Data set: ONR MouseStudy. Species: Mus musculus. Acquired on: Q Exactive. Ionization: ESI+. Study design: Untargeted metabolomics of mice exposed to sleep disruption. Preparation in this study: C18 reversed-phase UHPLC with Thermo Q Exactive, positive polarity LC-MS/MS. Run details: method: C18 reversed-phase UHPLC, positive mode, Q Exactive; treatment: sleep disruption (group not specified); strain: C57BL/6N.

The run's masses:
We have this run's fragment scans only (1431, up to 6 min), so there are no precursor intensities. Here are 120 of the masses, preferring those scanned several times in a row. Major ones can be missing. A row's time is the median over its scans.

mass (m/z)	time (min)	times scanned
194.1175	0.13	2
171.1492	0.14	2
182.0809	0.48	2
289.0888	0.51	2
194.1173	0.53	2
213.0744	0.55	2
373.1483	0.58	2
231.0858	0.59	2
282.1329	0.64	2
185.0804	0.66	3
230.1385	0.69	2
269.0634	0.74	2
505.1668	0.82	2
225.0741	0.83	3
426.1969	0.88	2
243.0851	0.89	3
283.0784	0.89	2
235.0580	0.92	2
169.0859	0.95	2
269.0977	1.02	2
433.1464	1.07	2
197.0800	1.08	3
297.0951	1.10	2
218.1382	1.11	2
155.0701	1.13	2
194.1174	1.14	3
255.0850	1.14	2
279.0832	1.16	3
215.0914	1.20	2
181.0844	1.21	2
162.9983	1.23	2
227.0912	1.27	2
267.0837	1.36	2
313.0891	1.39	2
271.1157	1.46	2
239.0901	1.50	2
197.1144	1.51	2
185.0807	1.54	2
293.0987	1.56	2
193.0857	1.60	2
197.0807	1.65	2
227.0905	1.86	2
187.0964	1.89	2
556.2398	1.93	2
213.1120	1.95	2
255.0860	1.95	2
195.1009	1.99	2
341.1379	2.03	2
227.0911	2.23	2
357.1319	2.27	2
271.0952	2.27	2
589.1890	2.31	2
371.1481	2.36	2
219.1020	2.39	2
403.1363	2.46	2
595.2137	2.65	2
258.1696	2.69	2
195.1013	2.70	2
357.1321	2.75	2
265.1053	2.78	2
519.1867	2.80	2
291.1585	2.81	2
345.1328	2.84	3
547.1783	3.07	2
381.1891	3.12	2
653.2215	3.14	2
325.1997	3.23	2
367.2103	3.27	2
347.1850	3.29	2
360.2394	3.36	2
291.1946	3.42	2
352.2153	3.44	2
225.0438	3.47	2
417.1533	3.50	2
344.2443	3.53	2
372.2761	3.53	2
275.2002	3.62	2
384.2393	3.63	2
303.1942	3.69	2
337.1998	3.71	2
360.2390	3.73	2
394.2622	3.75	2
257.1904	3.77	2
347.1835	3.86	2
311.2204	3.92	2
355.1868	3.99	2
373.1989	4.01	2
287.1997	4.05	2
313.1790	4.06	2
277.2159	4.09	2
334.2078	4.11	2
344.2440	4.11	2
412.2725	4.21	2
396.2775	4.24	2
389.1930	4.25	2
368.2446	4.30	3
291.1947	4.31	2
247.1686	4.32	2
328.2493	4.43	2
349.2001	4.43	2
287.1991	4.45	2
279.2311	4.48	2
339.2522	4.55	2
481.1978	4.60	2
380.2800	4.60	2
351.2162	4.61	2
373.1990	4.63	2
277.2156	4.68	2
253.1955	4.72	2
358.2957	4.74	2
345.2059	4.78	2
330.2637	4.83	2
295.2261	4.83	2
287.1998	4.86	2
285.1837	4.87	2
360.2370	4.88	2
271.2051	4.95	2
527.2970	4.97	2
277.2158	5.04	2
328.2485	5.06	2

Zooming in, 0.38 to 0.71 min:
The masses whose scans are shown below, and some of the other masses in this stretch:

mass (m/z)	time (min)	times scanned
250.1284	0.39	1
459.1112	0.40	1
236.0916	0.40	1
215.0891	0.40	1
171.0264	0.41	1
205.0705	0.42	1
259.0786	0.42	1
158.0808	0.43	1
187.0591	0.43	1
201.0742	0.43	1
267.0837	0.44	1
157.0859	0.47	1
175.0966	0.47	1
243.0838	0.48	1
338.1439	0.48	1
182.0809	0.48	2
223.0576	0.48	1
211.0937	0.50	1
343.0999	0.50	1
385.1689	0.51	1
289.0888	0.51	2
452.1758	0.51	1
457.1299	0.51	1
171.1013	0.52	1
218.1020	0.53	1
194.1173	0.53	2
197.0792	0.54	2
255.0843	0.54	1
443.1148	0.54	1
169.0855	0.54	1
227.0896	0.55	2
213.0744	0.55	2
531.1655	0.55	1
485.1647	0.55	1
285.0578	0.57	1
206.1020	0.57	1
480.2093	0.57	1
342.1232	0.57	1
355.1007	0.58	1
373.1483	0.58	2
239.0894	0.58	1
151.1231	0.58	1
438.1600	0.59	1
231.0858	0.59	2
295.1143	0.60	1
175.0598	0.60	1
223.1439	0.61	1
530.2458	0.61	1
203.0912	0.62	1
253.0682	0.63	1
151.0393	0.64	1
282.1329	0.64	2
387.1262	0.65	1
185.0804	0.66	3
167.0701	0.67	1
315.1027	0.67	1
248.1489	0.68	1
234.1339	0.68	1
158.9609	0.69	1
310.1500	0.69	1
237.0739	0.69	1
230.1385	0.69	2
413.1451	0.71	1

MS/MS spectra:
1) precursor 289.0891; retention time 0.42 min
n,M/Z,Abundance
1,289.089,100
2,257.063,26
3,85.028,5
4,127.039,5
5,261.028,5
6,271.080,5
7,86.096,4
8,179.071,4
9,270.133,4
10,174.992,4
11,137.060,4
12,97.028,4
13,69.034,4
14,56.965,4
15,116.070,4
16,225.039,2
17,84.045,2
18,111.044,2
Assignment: Losses from the precursor: H2O to 271.080, CH4O to 257.063. Low-mass fragments fit 116.070 C5H10NO2+, 86.096 C5H12N+, 85.028 C4H5O2+, 84.045 C4H6NO+, 69.034 C4H5O+.

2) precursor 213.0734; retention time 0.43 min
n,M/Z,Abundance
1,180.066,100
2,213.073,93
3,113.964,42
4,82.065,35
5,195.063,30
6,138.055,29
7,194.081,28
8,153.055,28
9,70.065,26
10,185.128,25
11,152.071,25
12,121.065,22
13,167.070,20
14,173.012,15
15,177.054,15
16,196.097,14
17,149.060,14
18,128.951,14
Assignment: Losses from the precursor: H2O to 195.063. Low-mass fragments fit 82.065 C5H8N+, 70.065 C4H8N+.

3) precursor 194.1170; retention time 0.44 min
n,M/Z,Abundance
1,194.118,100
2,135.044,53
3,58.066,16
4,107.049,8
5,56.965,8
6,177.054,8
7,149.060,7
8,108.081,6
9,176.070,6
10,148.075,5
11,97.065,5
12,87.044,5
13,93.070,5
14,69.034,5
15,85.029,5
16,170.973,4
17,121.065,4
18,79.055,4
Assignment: Ion C11H16NO2+, likely [M+H]+ of C11H15NO2; structure open. Estimated probability 0.80.
Assigned peaks:
  58.066 C3H8N+
  69.034 C4H5O+
  79.055 C6H7+
  85.029 C4H5O2+
  87.044 C4H7O2+
  93.070 C7H9+
  97.065 C6H9O+ (C5H7NO lost)
  107.049 C7H7O+ (C4H9NO lost)
  108.081 C7H10N+ (C4H6O2 lost)
  121.065 C8H9O+ (C3H7NO lost)
  135.044 C8H7O2+ (C3H9N lost)
  148.075 C9H10NO+ (C2H6O lost)
  149.060 C9H9O2+ (C2H7N lost)
  194.118 C11H16NO2+ (precursor)

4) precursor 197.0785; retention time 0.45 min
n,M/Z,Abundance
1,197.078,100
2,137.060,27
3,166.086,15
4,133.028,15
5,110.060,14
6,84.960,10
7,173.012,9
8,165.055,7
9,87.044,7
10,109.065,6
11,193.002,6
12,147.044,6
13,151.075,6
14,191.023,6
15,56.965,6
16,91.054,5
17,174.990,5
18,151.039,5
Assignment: The ion is C8H14NaO4+. This ion alone may not settle the call.

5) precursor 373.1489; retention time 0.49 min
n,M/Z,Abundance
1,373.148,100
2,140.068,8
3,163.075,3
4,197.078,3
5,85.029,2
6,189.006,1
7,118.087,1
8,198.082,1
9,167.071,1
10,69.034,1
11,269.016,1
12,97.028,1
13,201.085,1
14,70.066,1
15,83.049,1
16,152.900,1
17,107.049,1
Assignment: Low-mass fragments fit 167.071 C9H11O3+, 118.087 C5H12NO2+, 97.028 C5H5O2+, 85.029 C4H5O2+, 83.049 C5H7O+, 70.066 C4H8N+, 69.034 C4H5O+.

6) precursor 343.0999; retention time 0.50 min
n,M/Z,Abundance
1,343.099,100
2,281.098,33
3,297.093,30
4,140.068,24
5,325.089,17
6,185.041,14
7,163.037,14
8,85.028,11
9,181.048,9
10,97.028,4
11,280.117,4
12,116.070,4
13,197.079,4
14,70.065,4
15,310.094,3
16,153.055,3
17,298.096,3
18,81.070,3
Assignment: Losses from the precursor: H2O to 325.089, C6H10O5 to 181.048, C6H12O6 to 163.037. Low-mass fragments fit 153.055 C8H9O3+, 116.070 C5H10NO2+, 85.028 C4H5O2+, 81.070 C6H9+, 70.065 C4H8N+.

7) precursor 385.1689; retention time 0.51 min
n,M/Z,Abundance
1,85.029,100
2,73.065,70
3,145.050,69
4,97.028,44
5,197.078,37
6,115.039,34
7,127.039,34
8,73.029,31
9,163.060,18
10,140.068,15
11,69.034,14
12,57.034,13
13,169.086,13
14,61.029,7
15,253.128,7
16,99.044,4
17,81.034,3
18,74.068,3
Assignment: Ion C15H29O11+, likely [M+H]+ of C15H28O11; structure open. Estimated probability 0.97.
Assigned peaks:
  57.034 C3H5O+
  61.029 C2H5O2+
  69.034 C4H5O+
  73.029 C3H5O2+
  73.065 C4H9O+
  85.029 C4H5O2+
  97.028 C5H5O2+
  115.039 C5H7O3+
  127.039 C6H7O3+
  145.050 C6H9O4+
  163.060 C6H11O5+
  169.086 C9H13O3+
  253.128 C10H21O7+

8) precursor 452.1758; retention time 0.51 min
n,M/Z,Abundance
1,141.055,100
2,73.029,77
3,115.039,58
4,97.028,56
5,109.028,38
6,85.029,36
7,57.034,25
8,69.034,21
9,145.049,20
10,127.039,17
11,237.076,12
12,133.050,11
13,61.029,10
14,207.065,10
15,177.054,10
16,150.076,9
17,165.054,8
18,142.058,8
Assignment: Ion C18H30NO12+, likely [M+NH4]+ of C18H26O12; structure open. Estimated probability 0.99.
Assigned peaks:
  57.034 C3H5O+
  61.029 C2H5O2+
  69.034 C4H5O+
  73.029 C3H5O2+
  85.029 C4H5O2+
  97.028 C5H5O2+
  109.028 C6H5O2+
  115.039 C5H7O3+
  127.039 C6H7O3+
  133.050 C5H9O4+
  141.055 C7H9O3+
  145.049 C6H9O4+
  150.076 C5H12NO4+
  165.054 C9H9O3+
  177.054 C10H9O3+
  207.065 C11H11O4+
  237.076 C12H13O5+

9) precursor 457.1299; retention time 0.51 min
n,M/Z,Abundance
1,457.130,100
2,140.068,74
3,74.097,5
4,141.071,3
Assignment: Appears at about the same time as scan 8, and the two masses fit one molecule, C18H26O12, as [M+NH4]+ there and [M+Na]+ here. So this ion is probably C18H26NaO12+.

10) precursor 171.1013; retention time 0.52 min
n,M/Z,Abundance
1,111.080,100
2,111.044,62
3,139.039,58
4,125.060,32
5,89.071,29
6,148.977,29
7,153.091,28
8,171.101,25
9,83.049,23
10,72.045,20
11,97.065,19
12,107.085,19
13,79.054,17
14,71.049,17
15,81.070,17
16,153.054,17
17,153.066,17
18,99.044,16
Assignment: Ion C9H15O3+, likely [M+H]+ of C9H14O3; structure open. Estimated probability 0.93.
Assigned peaks:
  71.049 C4H7O+
  79.054 C6H7+ (C3H8O3 lost)
  81.070 C6H9+ (C3H6O3 lost)
  83.049 C5H7O+ (C4H8O2 lost)
  97.065 C6H9O+ (C3H6O2 lost)
  99.044 C5H7O2+ (C4H8O lost)
  107.085 C8H11+ (CH2O2 + H2O lost)
  111.044 C6H7O2+ (C3H8O lost)
  111.080 C7H11O+ (C2H4O2 lost)
  125.060 C7H9O2+ (C2H6O lost)
  153.091 C9H13O2+ (H2O lost)
  171.101 C9H15O3+ (precursor)

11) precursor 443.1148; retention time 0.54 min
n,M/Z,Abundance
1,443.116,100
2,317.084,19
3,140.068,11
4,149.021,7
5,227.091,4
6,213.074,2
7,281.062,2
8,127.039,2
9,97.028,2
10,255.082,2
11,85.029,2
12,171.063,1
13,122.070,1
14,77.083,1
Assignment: Likely Cc1occc(=O)c1OC1OC(COC2OCC(O)(CO)C2O)C(O)C(O)C1O or a close isomer (C17H24O12, [M+Na]+). This scan alone may not settle the call. Estimated probability 0.75.
Chance of each structure for C17H24O12 [M+Na]+:
  Cc1occc(=O)c1OC1OC(COC2OCC(O)(CO)C2O)C(O)C(O)C1O 0.26
  Cc1occc(=O)c1OC1OC(COC2OCC(O)C(O)C2O)C(O)C(O)C1O 0.11
  Cc1oc(=O)ccc1OC1OC(COC2OCC(O)(CO)C2O)C(O)C(O)C1O 0.04
  Cc1c(OC2OC(CO)C(O)C(O)C2OC2OCC(O)(CO)C2O)occc1=O 0.03
  none of these 0.56
Assigned peaks:
  85.029 C4H5O2+
  97.028 C5H5O2+
  127.039 C6H7O3+
  149.021 C6H6NaO3+
  171.063 C6H12NaO4+
  213.074 C8H14NaO5+
  227.091 C11H15O5+
  281.062 C11H14NaO7+
  317.084 C11H18NaO9+
  443.116 C17H24NaO12+ (precursor)

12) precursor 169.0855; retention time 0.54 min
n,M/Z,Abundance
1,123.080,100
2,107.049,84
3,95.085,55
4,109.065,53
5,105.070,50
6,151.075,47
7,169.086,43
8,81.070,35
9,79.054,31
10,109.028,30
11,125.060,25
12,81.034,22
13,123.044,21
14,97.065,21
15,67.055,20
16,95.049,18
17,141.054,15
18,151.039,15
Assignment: The ion is C9H13O3+. Estimated probability 0.99.
Assigned peaks:
  67.055 C5H7+
  79.054 C6H7+ (C3H6O3 lost)
  81.034 C5H5O+ (C4H8O2 lost)
  81.070 C6H9+ (C3H4O3 lost)
  95.049 C6H7O+ (C3H6O2 lost)
  95.085 C7H11+ (C2H2O3 lost)
  97.065 C6H9O+ (C3H4O2 lost)
  105.070 C8H9+ (CH2O2 + H2O lost)
  107.049 C7H7O+ (C2H6O2 lost)
  109.028 C6H5O2+ (C3H8O lost)
  109.065 C7H9O+ (C2H4O2 lost)
  123.044 C7H7O2+ (C2H6O lost)
  123.080 C8H11O+ (CH2O2 lost)
  125.060 C7H9O2+ (C2H4O lost)
  141.054 C7H9O3+ (C2H4 lost)
  151.075 C9H11O2+ (H2O lost)
  169.086 C9H13O3+ (precursor)

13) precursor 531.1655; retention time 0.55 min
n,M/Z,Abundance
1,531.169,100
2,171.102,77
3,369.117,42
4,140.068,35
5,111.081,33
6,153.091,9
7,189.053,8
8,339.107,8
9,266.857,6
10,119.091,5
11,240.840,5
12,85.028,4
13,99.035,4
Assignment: Ion C21H32NaO14+, likely [M+Na]+ of C21H32O14; structure open. Estimated probability 0.95.
Assigned peaks:
  85.028 C4H5O2+
  111.081 C7H11O+
  153.091 C9H13O2+
  171.102 C9H15O3+
  189.053 C9H10NaO3+
  369.117 C15H22NaO9+
  531.169 C21H32NaO14+ (precursor)

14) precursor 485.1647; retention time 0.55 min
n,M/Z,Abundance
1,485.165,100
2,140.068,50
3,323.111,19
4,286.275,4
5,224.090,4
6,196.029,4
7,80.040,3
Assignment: Tentative composition C20H30NaO12+. This ion alone may not settle the call.

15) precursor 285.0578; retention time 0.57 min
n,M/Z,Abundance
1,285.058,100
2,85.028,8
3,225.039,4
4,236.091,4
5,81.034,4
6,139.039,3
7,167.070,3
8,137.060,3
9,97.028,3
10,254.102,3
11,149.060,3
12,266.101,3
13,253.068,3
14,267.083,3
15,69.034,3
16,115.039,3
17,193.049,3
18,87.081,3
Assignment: Low-mass fragments fit 139.039 C7H7O3+, 115.039 C5H7O3+, 87.081 C5H11O+, 85.028 C4H5O2+, 81.034 C5H5O+, 69.034 C4H5O+.

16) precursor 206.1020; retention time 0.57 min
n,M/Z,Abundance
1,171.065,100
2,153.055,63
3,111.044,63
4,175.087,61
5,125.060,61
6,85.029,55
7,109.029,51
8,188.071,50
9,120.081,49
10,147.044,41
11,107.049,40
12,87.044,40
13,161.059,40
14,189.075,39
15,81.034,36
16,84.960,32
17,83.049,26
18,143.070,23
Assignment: The ion is C8H16NO5+. Estimated probability 0.96.
Assigned peaks:
  81.034 C5H5O+
  83.049 C5H7O+
  85.029 C4H5O2+
  87.044 C4H7O2+
  107.049 C7H7O+
  109.029 C6H5O2+
  111.044 C6H7O2+
  125.060 C7H9O2+
  143.070 C7H11O3+ (CH5NO2 lost)
  153.055 C8H9O3+ (2 H2O + NH3 lost)
  171.065 C8H11O4+ (H2O + NH3 lost)

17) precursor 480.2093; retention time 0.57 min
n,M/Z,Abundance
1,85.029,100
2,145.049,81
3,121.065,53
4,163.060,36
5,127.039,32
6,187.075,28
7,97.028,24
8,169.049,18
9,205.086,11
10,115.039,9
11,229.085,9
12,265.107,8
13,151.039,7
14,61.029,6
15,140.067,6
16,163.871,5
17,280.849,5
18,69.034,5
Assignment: [M+NH4]+ of C20H30O12; a weak lead is OCC1OC(OCCc2ccc(OC3OC(CO)C(O)C(O)C3O)cc2)C(O)C(O)C1O or something close to it. Estimated probability 0.50.
Assigned peaks:
  61.029 C2H5O2+
  69.034 C4H5O+
  85.029 C4H5O2+
  97.028 C5H5O2+
  115.039 C5H7O3+
  121.065 C8H9O+
  127.039 C6H7O3+
  145.049 C6H9O4+
  151.039 C8H7O3+
  163.060 C6H11O5+
  169.049 C8H9O4+
  187.075 C12H11O2+
  205.086 C12H13O3+
  229.085 C14H13O3+

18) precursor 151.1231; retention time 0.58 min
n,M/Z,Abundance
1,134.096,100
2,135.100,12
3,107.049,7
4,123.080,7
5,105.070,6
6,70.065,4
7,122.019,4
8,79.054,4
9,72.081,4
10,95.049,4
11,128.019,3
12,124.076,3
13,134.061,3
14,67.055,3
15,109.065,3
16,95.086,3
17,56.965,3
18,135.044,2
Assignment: The ion is C9H15N2+. Estimated probability 0.97.
Assigned peaks:
  70.065 C4H8N+ (C5H7N lost)
  105.070 C8H9+ (CH6N2 lost)
  134.096 C9H12N+ (NH3 lost)

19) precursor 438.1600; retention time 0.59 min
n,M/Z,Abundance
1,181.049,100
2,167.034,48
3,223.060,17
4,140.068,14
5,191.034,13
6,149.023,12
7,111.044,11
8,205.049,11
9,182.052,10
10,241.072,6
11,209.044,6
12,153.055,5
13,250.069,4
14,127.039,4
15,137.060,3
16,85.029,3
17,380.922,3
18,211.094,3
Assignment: Appears at about the same time as scan 11, and the two masses fit one molecule, C17H24O12, as [M+Na]+ there and [M+NH4]+ here. So this ion is probably C17H28NO12+.
Chance of each structure for C17H24O12 [M+NH4]+:
  COC(=O)C1=COC(OC2OC(CO)C(O)C(O)C2O)C(=CCO)C1CC(=O)O 0.15
  COC(=O)C1=COC(OC2OC(CO)C(O)C(O)C2O)C(C2CO2)C1CC(=O)O 0.11
  COC(=O)C1=COC(OC2OC(CO)C(O)C(O)C2O)C(=CCO)C1C(=O)OC 0.05
  none of these 0.69
Assigned peaks:
  111.044 C6H7O2+
  149.023 C8H5O3+
  153.055 C8H9O3+
  167.034 C8H7O4+
  181.049 C9H9O4+
  191.034 C10H7O4+
  205.049 C11H9O4+
  209.044 C10H9O5+
  223.060 C11H11O5+
  241.072 C11H13O6+

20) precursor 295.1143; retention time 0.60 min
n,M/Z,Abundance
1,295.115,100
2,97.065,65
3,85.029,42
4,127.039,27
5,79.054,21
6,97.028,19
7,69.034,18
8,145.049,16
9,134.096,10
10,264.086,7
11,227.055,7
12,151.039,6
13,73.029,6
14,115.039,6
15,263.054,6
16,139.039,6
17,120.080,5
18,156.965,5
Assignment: Tentative composition C13H20NaO6+. This ion alone may not settle the call. Estimated probability 0.72.
Assigned peaks:
  69.034 C4H5O+
  73.029 C3H5O2+
  79.054 C6H7+
  85.029 C4H5O2+
  97.028 C5H5O2+
  97.065 C6H9O+
  115.039 C5H7O3+
  127.039 C6H7O3+
  139.039 C7H7O3+
  145.049 C6H9O4+
  151.039 C8H7O3+
  295.115 C13H20NaO6+ (precursor)

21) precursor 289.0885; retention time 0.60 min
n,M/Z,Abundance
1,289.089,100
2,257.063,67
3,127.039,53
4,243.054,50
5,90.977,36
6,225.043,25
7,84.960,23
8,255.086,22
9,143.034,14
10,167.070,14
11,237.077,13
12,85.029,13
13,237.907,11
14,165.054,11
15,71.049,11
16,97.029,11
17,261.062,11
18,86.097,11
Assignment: Losses from the precursor: CH4O to 257.063. Low-mass fragments fit 127.039 C6H7O3+, 97.029 C5H5O2+, 86.097 C5H12N+, 85.029 C4H5O2+, 71.049 C4H7O+.

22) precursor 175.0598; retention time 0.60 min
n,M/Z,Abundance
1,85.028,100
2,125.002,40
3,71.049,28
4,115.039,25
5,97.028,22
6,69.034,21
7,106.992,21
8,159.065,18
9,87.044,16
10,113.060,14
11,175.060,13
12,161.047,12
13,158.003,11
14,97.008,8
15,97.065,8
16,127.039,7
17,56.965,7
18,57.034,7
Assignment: The ion is C7H11O5+. Estimated probability 1.00.
Assigned peaks:
  57.034 C3H5O+
  69.034 C4H5O+
  71.049 C4H7O+
  85.028 C4H5O2+ (C3H6O3 lost)
  87.044 C4H7O2+ (C3H4O3 lost)
  97.028 C5H5O2+ (C2H6O3 lost)
  97.065 C6H9O+ (CH2O4 lost)
  113.060 C6H9O2+ (CH2O3 lost)
  115.039 C5H7O3+ (C2H4O2 lost)
  127.039 C6H7O3+ (CH4O2 lost)
  175.060 C7H11O5+ (precursor)

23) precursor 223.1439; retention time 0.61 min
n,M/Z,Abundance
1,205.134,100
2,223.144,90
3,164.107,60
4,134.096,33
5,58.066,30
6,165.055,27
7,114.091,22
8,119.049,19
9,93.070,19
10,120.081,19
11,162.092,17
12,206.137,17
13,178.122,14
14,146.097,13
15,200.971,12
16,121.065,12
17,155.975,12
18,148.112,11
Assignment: The ion is C12H19N2O2+. Estimated probability 0.98.
Assigned peaks:
  58.066 C3H8N+
  93.070 C7H9+
  114.091 C6H12NO+
  119.049 C8H7O+
  120.081 C8H10N+
  121.065 C8H9O+
  134.096 C9H12N+ (C3H7NO2 lost)
  146.097 C10H12N+ (C2H7NO2 lost)
  148.112 C10H14N+ (C2H5NO2 lost)
  162.092 C10H12NO+ (C2H7NO lost)
  164.107 C10H14NO+ (C2H5NO lost)
  178.122 C11H16NO+ (CH3NO lost)
  205.134 C12H17N2O+ (H2O lost)
  223.144 C12H19N2O2+ (precursor)

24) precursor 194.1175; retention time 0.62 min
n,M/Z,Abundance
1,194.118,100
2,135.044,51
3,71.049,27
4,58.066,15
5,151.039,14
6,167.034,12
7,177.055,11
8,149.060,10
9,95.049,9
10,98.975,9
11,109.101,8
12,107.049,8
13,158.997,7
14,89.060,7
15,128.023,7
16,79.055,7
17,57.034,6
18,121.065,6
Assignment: Ion C11H16NO2+, likely [M+H]+ of C11H15NO2; structure open. Estimated probability 0.86.
Assigned peaks:
  57.034 C3H5O+
  58.066 C3H8N+
  71.049 C4H7O+
  79.055 C6H7+
  95.049 C6H7O+ (C5H9NO lost)
  107.049 C7H7O+ (C4H9NO lost)
  109.101 C8H13+ (C3H3NO2 lost)
  121.065 C8H9O+ (C3H7NO lost)
  135.044 C8H7O2+ (C3H9N lost)
  149.060 C9H9O2+ (C2H7N lost)
  194.118 C11H16NO2+ (precursor)

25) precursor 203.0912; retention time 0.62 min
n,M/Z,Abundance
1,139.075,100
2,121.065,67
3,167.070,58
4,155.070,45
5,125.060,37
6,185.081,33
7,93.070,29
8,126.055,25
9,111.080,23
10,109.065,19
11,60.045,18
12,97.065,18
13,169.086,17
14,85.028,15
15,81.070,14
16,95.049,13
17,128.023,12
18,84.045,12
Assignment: Level 4: C9H15O5+.
Assigned peaks:
  81.070 C6H9+
  85.028 C4H5O2+
  93.070 C7H9+
  95.049 C6H7O+
  97.065 C6H9O+
  109.065 C7H9O+ (C2H6O4 lost)
  111.080 C7H11O+ (C2H4O4 lost)
  121.065 C8H9O+
  125.060 C7H9O2+ (C2H6O3 lost)
  139.075 C8H11O2+ (CH2O2 + H2O lost)
  155.070 C8H11O3+ (CH4O2 lost)
  167.070 C9H11O3+ (2 H2O lost)
  185.081 C9H13O4+ (H2O lost)

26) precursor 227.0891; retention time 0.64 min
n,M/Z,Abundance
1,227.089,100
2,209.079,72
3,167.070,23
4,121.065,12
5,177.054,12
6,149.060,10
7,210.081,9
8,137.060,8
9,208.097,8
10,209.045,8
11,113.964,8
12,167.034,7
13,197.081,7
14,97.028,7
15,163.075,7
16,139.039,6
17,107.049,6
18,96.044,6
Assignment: Tentative composition C9H16NaO5+. Estimated probability 0.61.
Assigned peaks:
  97.028 C5H5O2+
  107.049 C7H7O+
  121.065 C8H9O+
  137.060 C8H9O2+
  139.039 C7H7O3+
  149.060 C9H9O2+
  167.070 C9H11O3+
  209.079 C9H14NaO4+ (H2O lost)
  227.089 C9H16NaO5+ (precursor)

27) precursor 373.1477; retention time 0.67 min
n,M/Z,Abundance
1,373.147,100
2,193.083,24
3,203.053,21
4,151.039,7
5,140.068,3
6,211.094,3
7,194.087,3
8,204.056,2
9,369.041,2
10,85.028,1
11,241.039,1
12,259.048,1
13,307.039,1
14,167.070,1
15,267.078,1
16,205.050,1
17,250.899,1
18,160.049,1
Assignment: Tentative composition C15H26NaO9+. Estimated probability 0.51.
Assigned peaks:
  85.028 C4H5O2+
  151.039 C8H7O3+
  167.070 C9H11O3+
  193.083 C9H14NaO3+
  203.053 C6H12NaO6+
  211.094 C9H16NaO4+
  373.147 C15H26NaO9+ (precursor)

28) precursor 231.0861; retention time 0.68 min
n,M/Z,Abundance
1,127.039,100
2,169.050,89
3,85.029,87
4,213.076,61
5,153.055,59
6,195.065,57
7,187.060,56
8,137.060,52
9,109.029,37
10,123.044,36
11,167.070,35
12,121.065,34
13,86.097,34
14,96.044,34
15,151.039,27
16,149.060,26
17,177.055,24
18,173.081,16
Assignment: Losses from the precursor: H2O to 213.076, 2 H2O to 195.065, CH2O2 + H2O to 167.070, C6H10O4 to 85.029. Low-mass fragments fit 109.029 C6H5O2+, 96.044 C5H6NO+, 85.029 C4H5O2+.

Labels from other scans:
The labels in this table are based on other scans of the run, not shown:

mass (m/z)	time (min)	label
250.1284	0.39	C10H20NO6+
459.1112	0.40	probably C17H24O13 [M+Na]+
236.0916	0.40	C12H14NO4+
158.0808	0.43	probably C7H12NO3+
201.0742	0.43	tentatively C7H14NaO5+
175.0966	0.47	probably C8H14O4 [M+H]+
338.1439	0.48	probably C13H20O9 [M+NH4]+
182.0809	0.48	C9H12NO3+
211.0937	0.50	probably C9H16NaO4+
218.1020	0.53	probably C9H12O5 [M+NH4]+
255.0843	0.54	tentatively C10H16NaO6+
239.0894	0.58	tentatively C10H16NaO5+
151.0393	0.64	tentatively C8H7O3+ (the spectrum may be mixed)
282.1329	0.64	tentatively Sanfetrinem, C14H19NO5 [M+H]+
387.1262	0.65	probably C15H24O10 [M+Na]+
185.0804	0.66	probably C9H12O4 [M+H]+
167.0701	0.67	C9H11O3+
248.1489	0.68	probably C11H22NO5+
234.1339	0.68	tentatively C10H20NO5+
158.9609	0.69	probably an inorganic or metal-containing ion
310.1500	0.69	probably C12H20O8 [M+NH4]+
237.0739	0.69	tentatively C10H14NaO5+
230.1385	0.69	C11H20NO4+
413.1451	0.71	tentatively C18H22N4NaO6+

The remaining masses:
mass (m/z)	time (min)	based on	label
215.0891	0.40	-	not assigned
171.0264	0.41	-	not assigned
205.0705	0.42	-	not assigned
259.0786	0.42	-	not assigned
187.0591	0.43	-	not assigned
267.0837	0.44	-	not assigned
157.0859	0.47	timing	probably [M+H-H2O]+ of the molecule that gives 175.0966 (C8H14O4)
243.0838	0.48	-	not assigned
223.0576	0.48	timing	probably [M+Na]+ of the molecule that gives 218.1020 (C9H12O5)
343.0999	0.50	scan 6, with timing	probably [M+Na]+ of the molecule that gives 338.1439 (C13H20O9)
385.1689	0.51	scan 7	probably C15H28O11 [M+H]+
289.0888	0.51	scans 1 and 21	not assigned
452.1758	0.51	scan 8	probably C18H26O12 [M+NH4]+
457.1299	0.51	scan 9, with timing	probably [M+Na]+ of the molecule that gives 452.1758 (C18H26O12)
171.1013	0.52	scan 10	probably C9H14O3 [M+H]+
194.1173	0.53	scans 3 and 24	probably C11H15NO2 [M+H]+
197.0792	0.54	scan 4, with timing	probably [M+Na]+ of the molecule that gives 175.0966 (C8H14O4)
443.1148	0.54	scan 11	likely Cc1occc(=O)c1OC1OC(COC2OCC(O)(CO)C2O)C(O)C(O)C1O or an isomer, C17H24O12 [M+Na]+
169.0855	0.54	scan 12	C9H13O3+
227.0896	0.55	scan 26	tentatively C9H16NaO5+
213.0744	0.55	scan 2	not assigned
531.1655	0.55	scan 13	probably C21H32O14 [M+Na]+
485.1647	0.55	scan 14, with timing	probably [M+Na]+ of the molecule that gives 480.2093 (C20H30O12)
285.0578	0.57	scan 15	not assigned
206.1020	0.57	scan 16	C8H16NO5+
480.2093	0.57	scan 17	tentatively OCC1OC(OCCc2ccc(OC3OC(CO)C(O)C(O)C3O)cc2)C(O)C(O)C1O or an isomer, C20H30O12 [M+NH4]+
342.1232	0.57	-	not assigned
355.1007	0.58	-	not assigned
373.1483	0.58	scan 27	tentatively C15H26NaO9+
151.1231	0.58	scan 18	C9H15N2+
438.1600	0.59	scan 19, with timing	probably [M+NH4]+ of the molecule that gives 443.1148 (C17H24O12)
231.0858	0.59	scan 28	not assigned
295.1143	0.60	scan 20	tentatively C13H20NaO6+
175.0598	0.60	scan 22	C7H11O5+
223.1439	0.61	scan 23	C12H19N2O2+
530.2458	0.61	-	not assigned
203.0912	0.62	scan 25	C9H15O5+
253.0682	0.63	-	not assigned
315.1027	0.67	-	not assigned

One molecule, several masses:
- At 0.47 min, 3 masses probably come from one molecule, C8H14O4: 175.0966 [M+H]+, 197.0792 [M+Na]+ and 157.0859 [M+H-H2O]+.
- At 0.48 min, 2 masses probably come from one molecule, C13H20O9: 338.1439 [M+NH4]+ and 343.0999 [M+Na]+.
- At 0.51 min, 2 masses probably come from one molecule, C18H26O12: 452.1758 [M+NH4]+ and 457.1299 [M+Na]+.
- At 0.53 min, 2 masses probably come from one molecule, C9H12O5: 218.1020 [M+NH4]+ and 223.0576 [M+Na]+.
- At 0.54 min, 2 masses probably come from one molecule, likely Cc1occc(=O)c1OC1OC(COC2OCC(O)(CO)C2O)C(O)C(O)C1O or an isomer (C17H24O12): 443.1148 [M+Na]+ and 438.1600 [M+NH4]+.
- At 0.57 min, 2 masses probably come from one molecule, tentatively OCC1OC(OCCc2ccc(OC3OC(CO)C(O)C(O)C3O)cc2)C(O)C(O)C1O or an isomer (C20H30O12): 480.2093 [M+NH4]+ and 485.1647 [M+Na]+.